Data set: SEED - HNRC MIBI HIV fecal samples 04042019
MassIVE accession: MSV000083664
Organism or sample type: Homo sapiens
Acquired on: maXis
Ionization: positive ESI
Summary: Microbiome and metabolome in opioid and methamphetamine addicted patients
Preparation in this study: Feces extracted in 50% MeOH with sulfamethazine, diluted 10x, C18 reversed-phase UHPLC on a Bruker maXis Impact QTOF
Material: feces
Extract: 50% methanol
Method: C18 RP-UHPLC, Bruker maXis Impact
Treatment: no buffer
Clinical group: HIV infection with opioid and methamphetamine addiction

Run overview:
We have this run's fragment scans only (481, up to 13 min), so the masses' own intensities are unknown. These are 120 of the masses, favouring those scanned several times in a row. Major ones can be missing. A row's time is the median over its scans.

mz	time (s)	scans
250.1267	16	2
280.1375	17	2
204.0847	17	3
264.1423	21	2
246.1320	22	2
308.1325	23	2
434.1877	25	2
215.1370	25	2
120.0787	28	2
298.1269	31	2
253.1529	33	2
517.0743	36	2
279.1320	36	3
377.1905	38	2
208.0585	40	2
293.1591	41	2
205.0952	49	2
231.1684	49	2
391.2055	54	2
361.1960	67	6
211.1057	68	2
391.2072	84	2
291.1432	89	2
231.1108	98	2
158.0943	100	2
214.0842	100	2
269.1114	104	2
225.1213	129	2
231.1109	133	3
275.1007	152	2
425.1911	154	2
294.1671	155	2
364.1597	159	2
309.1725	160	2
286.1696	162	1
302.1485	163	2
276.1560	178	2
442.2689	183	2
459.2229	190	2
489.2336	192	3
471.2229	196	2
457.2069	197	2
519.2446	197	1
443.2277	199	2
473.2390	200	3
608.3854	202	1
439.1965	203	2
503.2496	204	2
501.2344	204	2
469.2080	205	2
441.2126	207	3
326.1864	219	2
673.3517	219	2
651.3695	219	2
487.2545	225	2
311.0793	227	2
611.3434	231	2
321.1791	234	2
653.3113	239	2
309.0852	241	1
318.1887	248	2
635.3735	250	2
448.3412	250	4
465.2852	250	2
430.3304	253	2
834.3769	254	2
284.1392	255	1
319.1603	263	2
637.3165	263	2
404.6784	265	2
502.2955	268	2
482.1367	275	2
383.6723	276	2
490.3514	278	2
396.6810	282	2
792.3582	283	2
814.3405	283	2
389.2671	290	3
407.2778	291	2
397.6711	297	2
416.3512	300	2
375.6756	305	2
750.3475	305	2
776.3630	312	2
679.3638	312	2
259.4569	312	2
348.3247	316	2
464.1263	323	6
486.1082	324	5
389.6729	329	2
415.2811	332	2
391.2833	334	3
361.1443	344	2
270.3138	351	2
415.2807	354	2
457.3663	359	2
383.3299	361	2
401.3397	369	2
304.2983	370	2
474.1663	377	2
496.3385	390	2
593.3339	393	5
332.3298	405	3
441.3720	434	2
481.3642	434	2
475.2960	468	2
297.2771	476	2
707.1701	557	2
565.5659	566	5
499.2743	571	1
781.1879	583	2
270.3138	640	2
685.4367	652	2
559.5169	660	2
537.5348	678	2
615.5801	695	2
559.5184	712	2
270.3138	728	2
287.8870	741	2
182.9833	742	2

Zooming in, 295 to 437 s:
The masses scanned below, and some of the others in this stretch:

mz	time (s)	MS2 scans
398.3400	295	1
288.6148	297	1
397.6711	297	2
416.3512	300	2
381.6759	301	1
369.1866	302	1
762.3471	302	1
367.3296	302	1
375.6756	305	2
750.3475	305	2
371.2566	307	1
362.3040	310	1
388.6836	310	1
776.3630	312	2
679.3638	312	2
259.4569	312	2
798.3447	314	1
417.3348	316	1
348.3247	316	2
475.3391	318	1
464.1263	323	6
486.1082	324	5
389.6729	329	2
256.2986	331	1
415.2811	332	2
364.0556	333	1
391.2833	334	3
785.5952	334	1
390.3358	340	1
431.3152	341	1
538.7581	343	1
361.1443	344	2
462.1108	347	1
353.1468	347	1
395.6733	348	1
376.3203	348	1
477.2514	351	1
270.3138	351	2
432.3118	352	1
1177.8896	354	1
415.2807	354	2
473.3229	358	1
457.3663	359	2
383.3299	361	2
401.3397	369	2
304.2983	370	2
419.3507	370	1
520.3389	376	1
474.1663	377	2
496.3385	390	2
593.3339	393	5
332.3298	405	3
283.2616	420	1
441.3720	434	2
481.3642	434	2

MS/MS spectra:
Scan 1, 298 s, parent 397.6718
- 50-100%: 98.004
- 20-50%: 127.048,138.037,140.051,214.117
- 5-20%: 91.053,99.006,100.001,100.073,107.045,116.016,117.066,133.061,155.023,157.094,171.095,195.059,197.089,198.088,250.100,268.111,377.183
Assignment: Fragments with one fitting formula: 100.001 C3H2NO3+, 91.053 C7H7+.

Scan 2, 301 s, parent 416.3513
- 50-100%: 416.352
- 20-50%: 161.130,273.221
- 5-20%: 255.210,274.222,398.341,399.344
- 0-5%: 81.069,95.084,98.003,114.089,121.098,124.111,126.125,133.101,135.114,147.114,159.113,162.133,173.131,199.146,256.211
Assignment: Fragments with one fitting formula: 173.131 C13H17+, 161.130 C12H17+, 133.101 C10H13+, 126.125 C8H16N+, 124.111 C8H14N+, 95.084 C7H11+, 81.069 C6H9+.

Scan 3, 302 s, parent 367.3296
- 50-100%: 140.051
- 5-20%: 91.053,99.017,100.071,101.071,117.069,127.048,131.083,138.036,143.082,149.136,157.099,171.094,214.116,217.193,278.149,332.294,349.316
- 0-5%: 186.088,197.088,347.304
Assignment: Fragments with one fitting formula: 157.099 C12H13+, 127.048 C5H7N2O2+, 117.069 C9H9+, 101.071 C4H9N2O+, 99.017 C3H3N2O2+, 91.053 C7H7+.

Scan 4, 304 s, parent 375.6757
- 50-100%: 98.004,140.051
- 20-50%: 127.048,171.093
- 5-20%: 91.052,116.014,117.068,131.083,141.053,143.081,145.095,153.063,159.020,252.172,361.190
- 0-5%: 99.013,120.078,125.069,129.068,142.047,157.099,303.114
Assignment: Fragments with one fitting formula: 145.095 C6H13N2O2+, 131.083 C10H11+, 127.048 C5H7N2O2+, 117.068 C9H9+.

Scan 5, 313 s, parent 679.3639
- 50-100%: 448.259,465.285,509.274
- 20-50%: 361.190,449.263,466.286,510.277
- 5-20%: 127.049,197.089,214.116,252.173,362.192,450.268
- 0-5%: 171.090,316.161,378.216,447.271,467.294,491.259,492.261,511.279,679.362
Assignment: Tentatively CC(C)c1nc(CN(C)C(=O)NC(CCN2CCOCC2)C(=O)NC(CCC(Cc2ccccc2)NC(=O)O)Cc2ccccc2)cs1 or a related isomer (C36H50N6O5S, [M+H]+). Estimated probability 0.52. Likely class: Carboxylic acids and derivatives.
Ranked candidates for C36H50N6O5S [M+H]+: CC(C)c1nc(CN(C)C(=O)NC(CCN2CCOCC2)C(=O)NC(CCC(Cc2ccccc2)NC(=O)O)Cc2ccccc2)cs1 (0.39); other (0.61)
Annotated peaks: m/z 127.049 C5H7N2O2+; m/z 171.090 C11H11N2+; m/z 214.116 C9H16N3O3+; m/z 252.173 C18H22N+; m/z 679.362 C36H51N6O5S+ (precursor)

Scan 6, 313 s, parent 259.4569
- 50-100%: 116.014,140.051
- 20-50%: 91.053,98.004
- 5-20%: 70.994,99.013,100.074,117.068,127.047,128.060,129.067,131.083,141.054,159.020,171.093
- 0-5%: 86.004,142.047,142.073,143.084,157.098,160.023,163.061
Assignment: Unassigned.

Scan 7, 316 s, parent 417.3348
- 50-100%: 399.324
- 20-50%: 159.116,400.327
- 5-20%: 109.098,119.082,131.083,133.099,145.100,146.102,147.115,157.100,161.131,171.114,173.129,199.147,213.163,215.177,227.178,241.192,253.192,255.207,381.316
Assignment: Likely formula C27H48O5 ([M+H-2H2O]+, ion C27H45O3+).

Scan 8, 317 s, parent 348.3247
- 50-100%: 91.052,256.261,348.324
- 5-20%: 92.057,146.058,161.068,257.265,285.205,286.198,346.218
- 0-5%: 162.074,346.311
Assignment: Ranked ion formulas (unconfirmed): C23H42NO+ 0.81. Top candidate: [M+H]+ of C23H41NO. If C23H42NO+: assigned ions: 256.261 C16H34NO+, 91.052 C7H7+.

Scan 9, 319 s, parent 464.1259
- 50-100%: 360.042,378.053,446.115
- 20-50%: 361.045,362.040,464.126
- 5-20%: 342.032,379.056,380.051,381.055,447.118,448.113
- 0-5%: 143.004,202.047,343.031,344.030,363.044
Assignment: Ion formula probably C23H24ClFNO6+. A better scan would help confirm this.

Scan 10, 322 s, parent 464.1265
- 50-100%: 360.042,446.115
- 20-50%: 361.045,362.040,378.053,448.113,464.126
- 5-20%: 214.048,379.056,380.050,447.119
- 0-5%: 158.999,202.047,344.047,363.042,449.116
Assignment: Ion formula probably C23H24ClFNO6+. A better scan would help confirm this.

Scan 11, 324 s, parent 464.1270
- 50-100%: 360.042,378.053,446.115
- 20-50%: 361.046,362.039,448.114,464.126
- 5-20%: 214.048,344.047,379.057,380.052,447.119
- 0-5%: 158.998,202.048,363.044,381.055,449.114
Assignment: Ion formula probably C23H24ClFNO6+. A better scan would help confirm this.

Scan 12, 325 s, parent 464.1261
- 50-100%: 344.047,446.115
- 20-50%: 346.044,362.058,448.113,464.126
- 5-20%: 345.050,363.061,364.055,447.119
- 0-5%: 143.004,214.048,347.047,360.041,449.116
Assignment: The ion is C23H24ClFNO6+. A better scan would help confirm this.

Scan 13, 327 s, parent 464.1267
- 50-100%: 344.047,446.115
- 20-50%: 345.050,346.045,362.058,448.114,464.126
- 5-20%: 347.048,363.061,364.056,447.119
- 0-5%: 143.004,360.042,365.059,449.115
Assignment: Ion formula probably C23H24ClFNO6+. A better scan would help confirm this.

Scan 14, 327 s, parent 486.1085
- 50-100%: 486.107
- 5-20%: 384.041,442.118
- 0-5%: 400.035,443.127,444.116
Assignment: Ion formula probably C23H23ClFNNaO6+. Another ion of the same compound would help confirm this.

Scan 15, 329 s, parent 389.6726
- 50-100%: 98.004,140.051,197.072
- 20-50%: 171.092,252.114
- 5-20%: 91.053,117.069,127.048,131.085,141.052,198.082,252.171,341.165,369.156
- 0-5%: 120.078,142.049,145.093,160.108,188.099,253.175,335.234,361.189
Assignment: Fragments with one fitting formula: 131.085 C10H11+, 117.069 C9H9+, 91.053 C7H7+.

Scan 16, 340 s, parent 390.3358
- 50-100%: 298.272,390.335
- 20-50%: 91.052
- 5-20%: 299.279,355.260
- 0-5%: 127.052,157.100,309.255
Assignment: Ranked ion formulas (unconfirmed): C25H44NO2+ 0.82. Top candidate: [M+H]+ of C25H43NO2. If C25H44NO2+: assigned product ions: 309.255 C23H33+, 298.272 C18H36NO2+, 157.100 C12H13+, 91.052 C7H7+.

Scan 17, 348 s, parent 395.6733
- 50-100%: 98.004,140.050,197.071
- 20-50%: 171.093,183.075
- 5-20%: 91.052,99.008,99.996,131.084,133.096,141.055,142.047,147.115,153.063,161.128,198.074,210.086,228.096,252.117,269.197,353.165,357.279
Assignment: Fragments with one fitting formula: 147.115 C11H15+, 131.084 C10H11+.

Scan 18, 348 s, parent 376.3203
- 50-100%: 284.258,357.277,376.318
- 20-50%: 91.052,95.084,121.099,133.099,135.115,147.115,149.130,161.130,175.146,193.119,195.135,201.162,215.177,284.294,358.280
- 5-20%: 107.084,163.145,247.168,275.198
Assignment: Likely formula C24H42NO2 ([M]+, ion C24H42NO2+). Estimated probability 0.78.
Annotated peaks: m/z 91.052 C7H7+; m/z 95.084 C7H11+; m/z 107.084 C8H11+; m/z 121.099 C9H13+; m/z 133.099 C10H13+; m/z 135.115 C10H15+; m/z 147.115 C11H15+; m/z 149.130 C11H17+; m/z 161.130 C12H17+; m/z 163.145 C12H19+; m/z 175.146 C13H19+; m/z 193.119 C12H17O2+; m/z 195.135 C12H19O2+; m/z 201.162 C15H21+; m/z 215.177 C16H23+; m/z 247.168 C16H23O2+; m/z 275.198 C18H27O2+; m/z 376.318 C24H42NO2+ (precursor)

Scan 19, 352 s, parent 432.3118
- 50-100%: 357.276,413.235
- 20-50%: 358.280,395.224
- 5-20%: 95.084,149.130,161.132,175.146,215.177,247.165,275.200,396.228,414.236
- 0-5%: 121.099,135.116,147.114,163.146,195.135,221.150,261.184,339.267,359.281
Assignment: Ion formula probably C26H42NO4+.

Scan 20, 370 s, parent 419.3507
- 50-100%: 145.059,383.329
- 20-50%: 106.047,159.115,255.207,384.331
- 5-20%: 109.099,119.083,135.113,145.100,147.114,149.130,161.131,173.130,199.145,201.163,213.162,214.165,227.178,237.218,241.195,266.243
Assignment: The ion is C27H47O3+. Another ion of the same compound would help confirm this.

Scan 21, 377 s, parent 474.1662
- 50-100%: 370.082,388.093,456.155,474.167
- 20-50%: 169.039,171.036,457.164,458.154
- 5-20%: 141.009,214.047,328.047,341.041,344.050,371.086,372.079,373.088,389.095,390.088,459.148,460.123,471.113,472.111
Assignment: The ion is best explained as C24H21FN7O3+.
Annotated peaks: m/z 141.009 C5H2FN2O2+; m/z 214.047 C12H8NO3+; m/z 372.079 C18H10N7O3+; m/z 456.155 C24H19FN7O2+ loss of H2O; m/z 474.167 C24H21FN7O3+ (precursor)

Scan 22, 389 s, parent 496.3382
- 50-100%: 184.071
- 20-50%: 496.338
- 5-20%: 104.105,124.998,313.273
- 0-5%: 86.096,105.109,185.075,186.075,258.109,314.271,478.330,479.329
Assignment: Level 3: LPC 16:0 | C24H50NO7P | [M+H]+.
Annotated peaks: m/z 86.096 C5H12N+; m/z 104.105 C5H14NO+; m/z 124.998 C2H6O4P+; m/z 184.071 C5H15NO4P+; m/z 496.338 C24H51NO7P+ (precursor)

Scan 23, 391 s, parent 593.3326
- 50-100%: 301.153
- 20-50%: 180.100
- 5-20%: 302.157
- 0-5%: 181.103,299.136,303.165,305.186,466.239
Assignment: The ion is C33H45N4O6+. Estimated probability 1.00. Likely class: Tetrapyrroles and derivatives.
Annotated peaks: m/z 180.100 C10H14NO2+; m/z 303.165 C17H23N2O3+

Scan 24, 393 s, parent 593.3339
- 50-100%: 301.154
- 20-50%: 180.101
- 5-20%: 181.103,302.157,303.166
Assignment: The ion is C33H45N4O6+. Estimated probability 1.00. Likely class: Tetrapyrroles and derivatives.
Annotated peaks: m/z 180.101 C10H14NO2+; m/z 303.166 C17H23N2O3+

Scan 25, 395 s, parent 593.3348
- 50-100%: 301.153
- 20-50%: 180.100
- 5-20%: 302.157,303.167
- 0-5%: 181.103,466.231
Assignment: Likely formula C33H44N4O6 ([M+H]+, ion C33H45N4O6+). Estimated probability 0.99. Likely class: Tetrapyrroles and derivatives.
Ranked candidates for C33H44N4O6 [M+H]+: Urobilinogen, CCC1=C(C)C(Cc2[nH]c(Cc3[nH]c(CC4NC(=O)C(C)=C4CC)c(C)c3CCC(=O)O)c(CCC(=O)O)c2C)NC1=O (0.45); other (0.55)
Annotated peaks: m/z 180.100 C10H14NO2+; m/z 303.167 C17H23N2O3+

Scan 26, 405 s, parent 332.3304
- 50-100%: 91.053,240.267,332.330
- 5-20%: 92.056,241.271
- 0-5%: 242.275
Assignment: [M]+ of C23H42N: Benzyl-dimethyl-tetradecylammonium, CCCCCCCCCCCCCC[N+](C)(C)Cc1ccccc1, or an isomer much like it. Estimated probability 0.97. Likely class: Benzene and substituted derivatives.
Annotated peaks: m/z 91.053 C7H7+; m/z 240.267 C16H34N+ loss of C7H8; m/z 332.330 C23H42N+ (precursor)

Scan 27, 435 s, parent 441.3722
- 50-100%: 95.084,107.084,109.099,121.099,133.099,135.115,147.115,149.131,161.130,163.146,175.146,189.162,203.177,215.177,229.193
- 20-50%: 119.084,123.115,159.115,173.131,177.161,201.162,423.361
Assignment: Level 2: Soyaspongenol C | C30H48O2 | [M+H]+ | CC1(C)C=CC2(C)CCC3(C)C(=CCC4C5(C)CCC(O)C(C)(CO)C5CCC43C)C2C1. (Prenol lipids).
Annotated peaks: m/z 95.084 C7H11+; m/z 107.084 C8H11+; m/z 109.099 C8H13+; m/z 119.084 C9H11+; m/z 121.099 C9H13+; m/z 123.115 C9H15+; m/z 133.099 C10H13+; m/z 135.115 C10H15+; m/z 147.115 C11H15+; m/z 149.131 C11H17+; m/z 159.115 C12H15+; m/z 161.130 C12H17+; m/z 163.146 C12H19+; m/z 173.131 C13H17+; m/z 175.146 C13H19+; m/z 177.161 C13H21+; m/z 189.162 C14H21+; m/z 201.162 C15H21+; m/z 203.177 C15H23+; m/z 215.177 C16H23+; m/z 229.193 C17H25+

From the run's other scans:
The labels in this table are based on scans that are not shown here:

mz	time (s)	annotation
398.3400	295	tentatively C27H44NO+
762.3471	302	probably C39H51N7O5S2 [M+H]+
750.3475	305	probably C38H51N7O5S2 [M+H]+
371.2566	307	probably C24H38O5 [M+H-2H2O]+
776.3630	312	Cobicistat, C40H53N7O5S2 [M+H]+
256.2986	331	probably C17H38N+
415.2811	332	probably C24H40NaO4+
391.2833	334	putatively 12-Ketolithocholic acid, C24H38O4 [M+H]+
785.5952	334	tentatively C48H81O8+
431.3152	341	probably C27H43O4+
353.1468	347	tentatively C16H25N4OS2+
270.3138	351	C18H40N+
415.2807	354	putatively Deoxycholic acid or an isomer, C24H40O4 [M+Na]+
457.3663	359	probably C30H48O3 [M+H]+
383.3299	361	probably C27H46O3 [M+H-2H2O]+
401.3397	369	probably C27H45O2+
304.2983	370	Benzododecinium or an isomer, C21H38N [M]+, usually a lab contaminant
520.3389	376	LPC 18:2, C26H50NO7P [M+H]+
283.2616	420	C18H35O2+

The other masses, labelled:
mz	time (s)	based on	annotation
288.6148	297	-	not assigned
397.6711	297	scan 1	not assigned
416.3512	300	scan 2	not assigned
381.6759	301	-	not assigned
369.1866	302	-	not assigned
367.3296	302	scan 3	not assigned
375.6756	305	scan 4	not assigned
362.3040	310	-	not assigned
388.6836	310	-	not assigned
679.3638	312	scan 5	tentatively CC(C)c1nc(CN(C)C(=O)NC(CCN2CCOCC2)C(=O)NC(CCC(Cc2ccccc2)NC(=O)O)Cc2ccccc2)cs1 or an isomer, C36H50N6O5S [M+H]+
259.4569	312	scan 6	not assigned
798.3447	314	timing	probably [M+Na]+ of the molecule that gives 776.3630 (Cobicistat)
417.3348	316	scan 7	probably C27H48O5 [M+H-2H2O]+
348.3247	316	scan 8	not assigned
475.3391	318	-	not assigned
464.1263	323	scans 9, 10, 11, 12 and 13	tentatively C23H24ClFNO6+
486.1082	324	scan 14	tentatively C23H23ClFNNaO6+
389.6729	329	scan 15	not assigned
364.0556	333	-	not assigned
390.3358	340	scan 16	not assigned
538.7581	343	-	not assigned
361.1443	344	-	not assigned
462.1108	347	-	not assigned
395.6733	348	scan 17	not assigned
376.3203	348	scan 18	probably C24H42NO2 [M]+
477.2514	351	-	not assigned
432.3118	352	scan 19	tentatively C26H42NO4+
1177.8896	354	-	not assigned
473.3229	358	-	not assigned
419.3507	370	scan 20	probably C27H47O3+
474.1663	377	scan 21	C24H21FN7O3+
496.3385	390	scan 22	LPC 16:0, C24H50NO7P [M+H]+
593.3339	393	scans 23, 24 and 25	probably C33H44N4O6 [M+H]+
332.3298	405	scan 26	Benzyl-dimethyl-tetradecylammonium or an isomer, C23H42N [M]+, usually a lab contaminant
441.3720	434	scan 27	putatively Soyaspongenol C, C30H48O2 [M+H]+
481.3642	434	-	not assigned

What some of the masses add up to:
- At 312 s, 2 masses probably come from one molecule, Cobicistat (C40H53N7O5S2): 776.3630 [M+H]+ and 798.3447 [M+Na]+.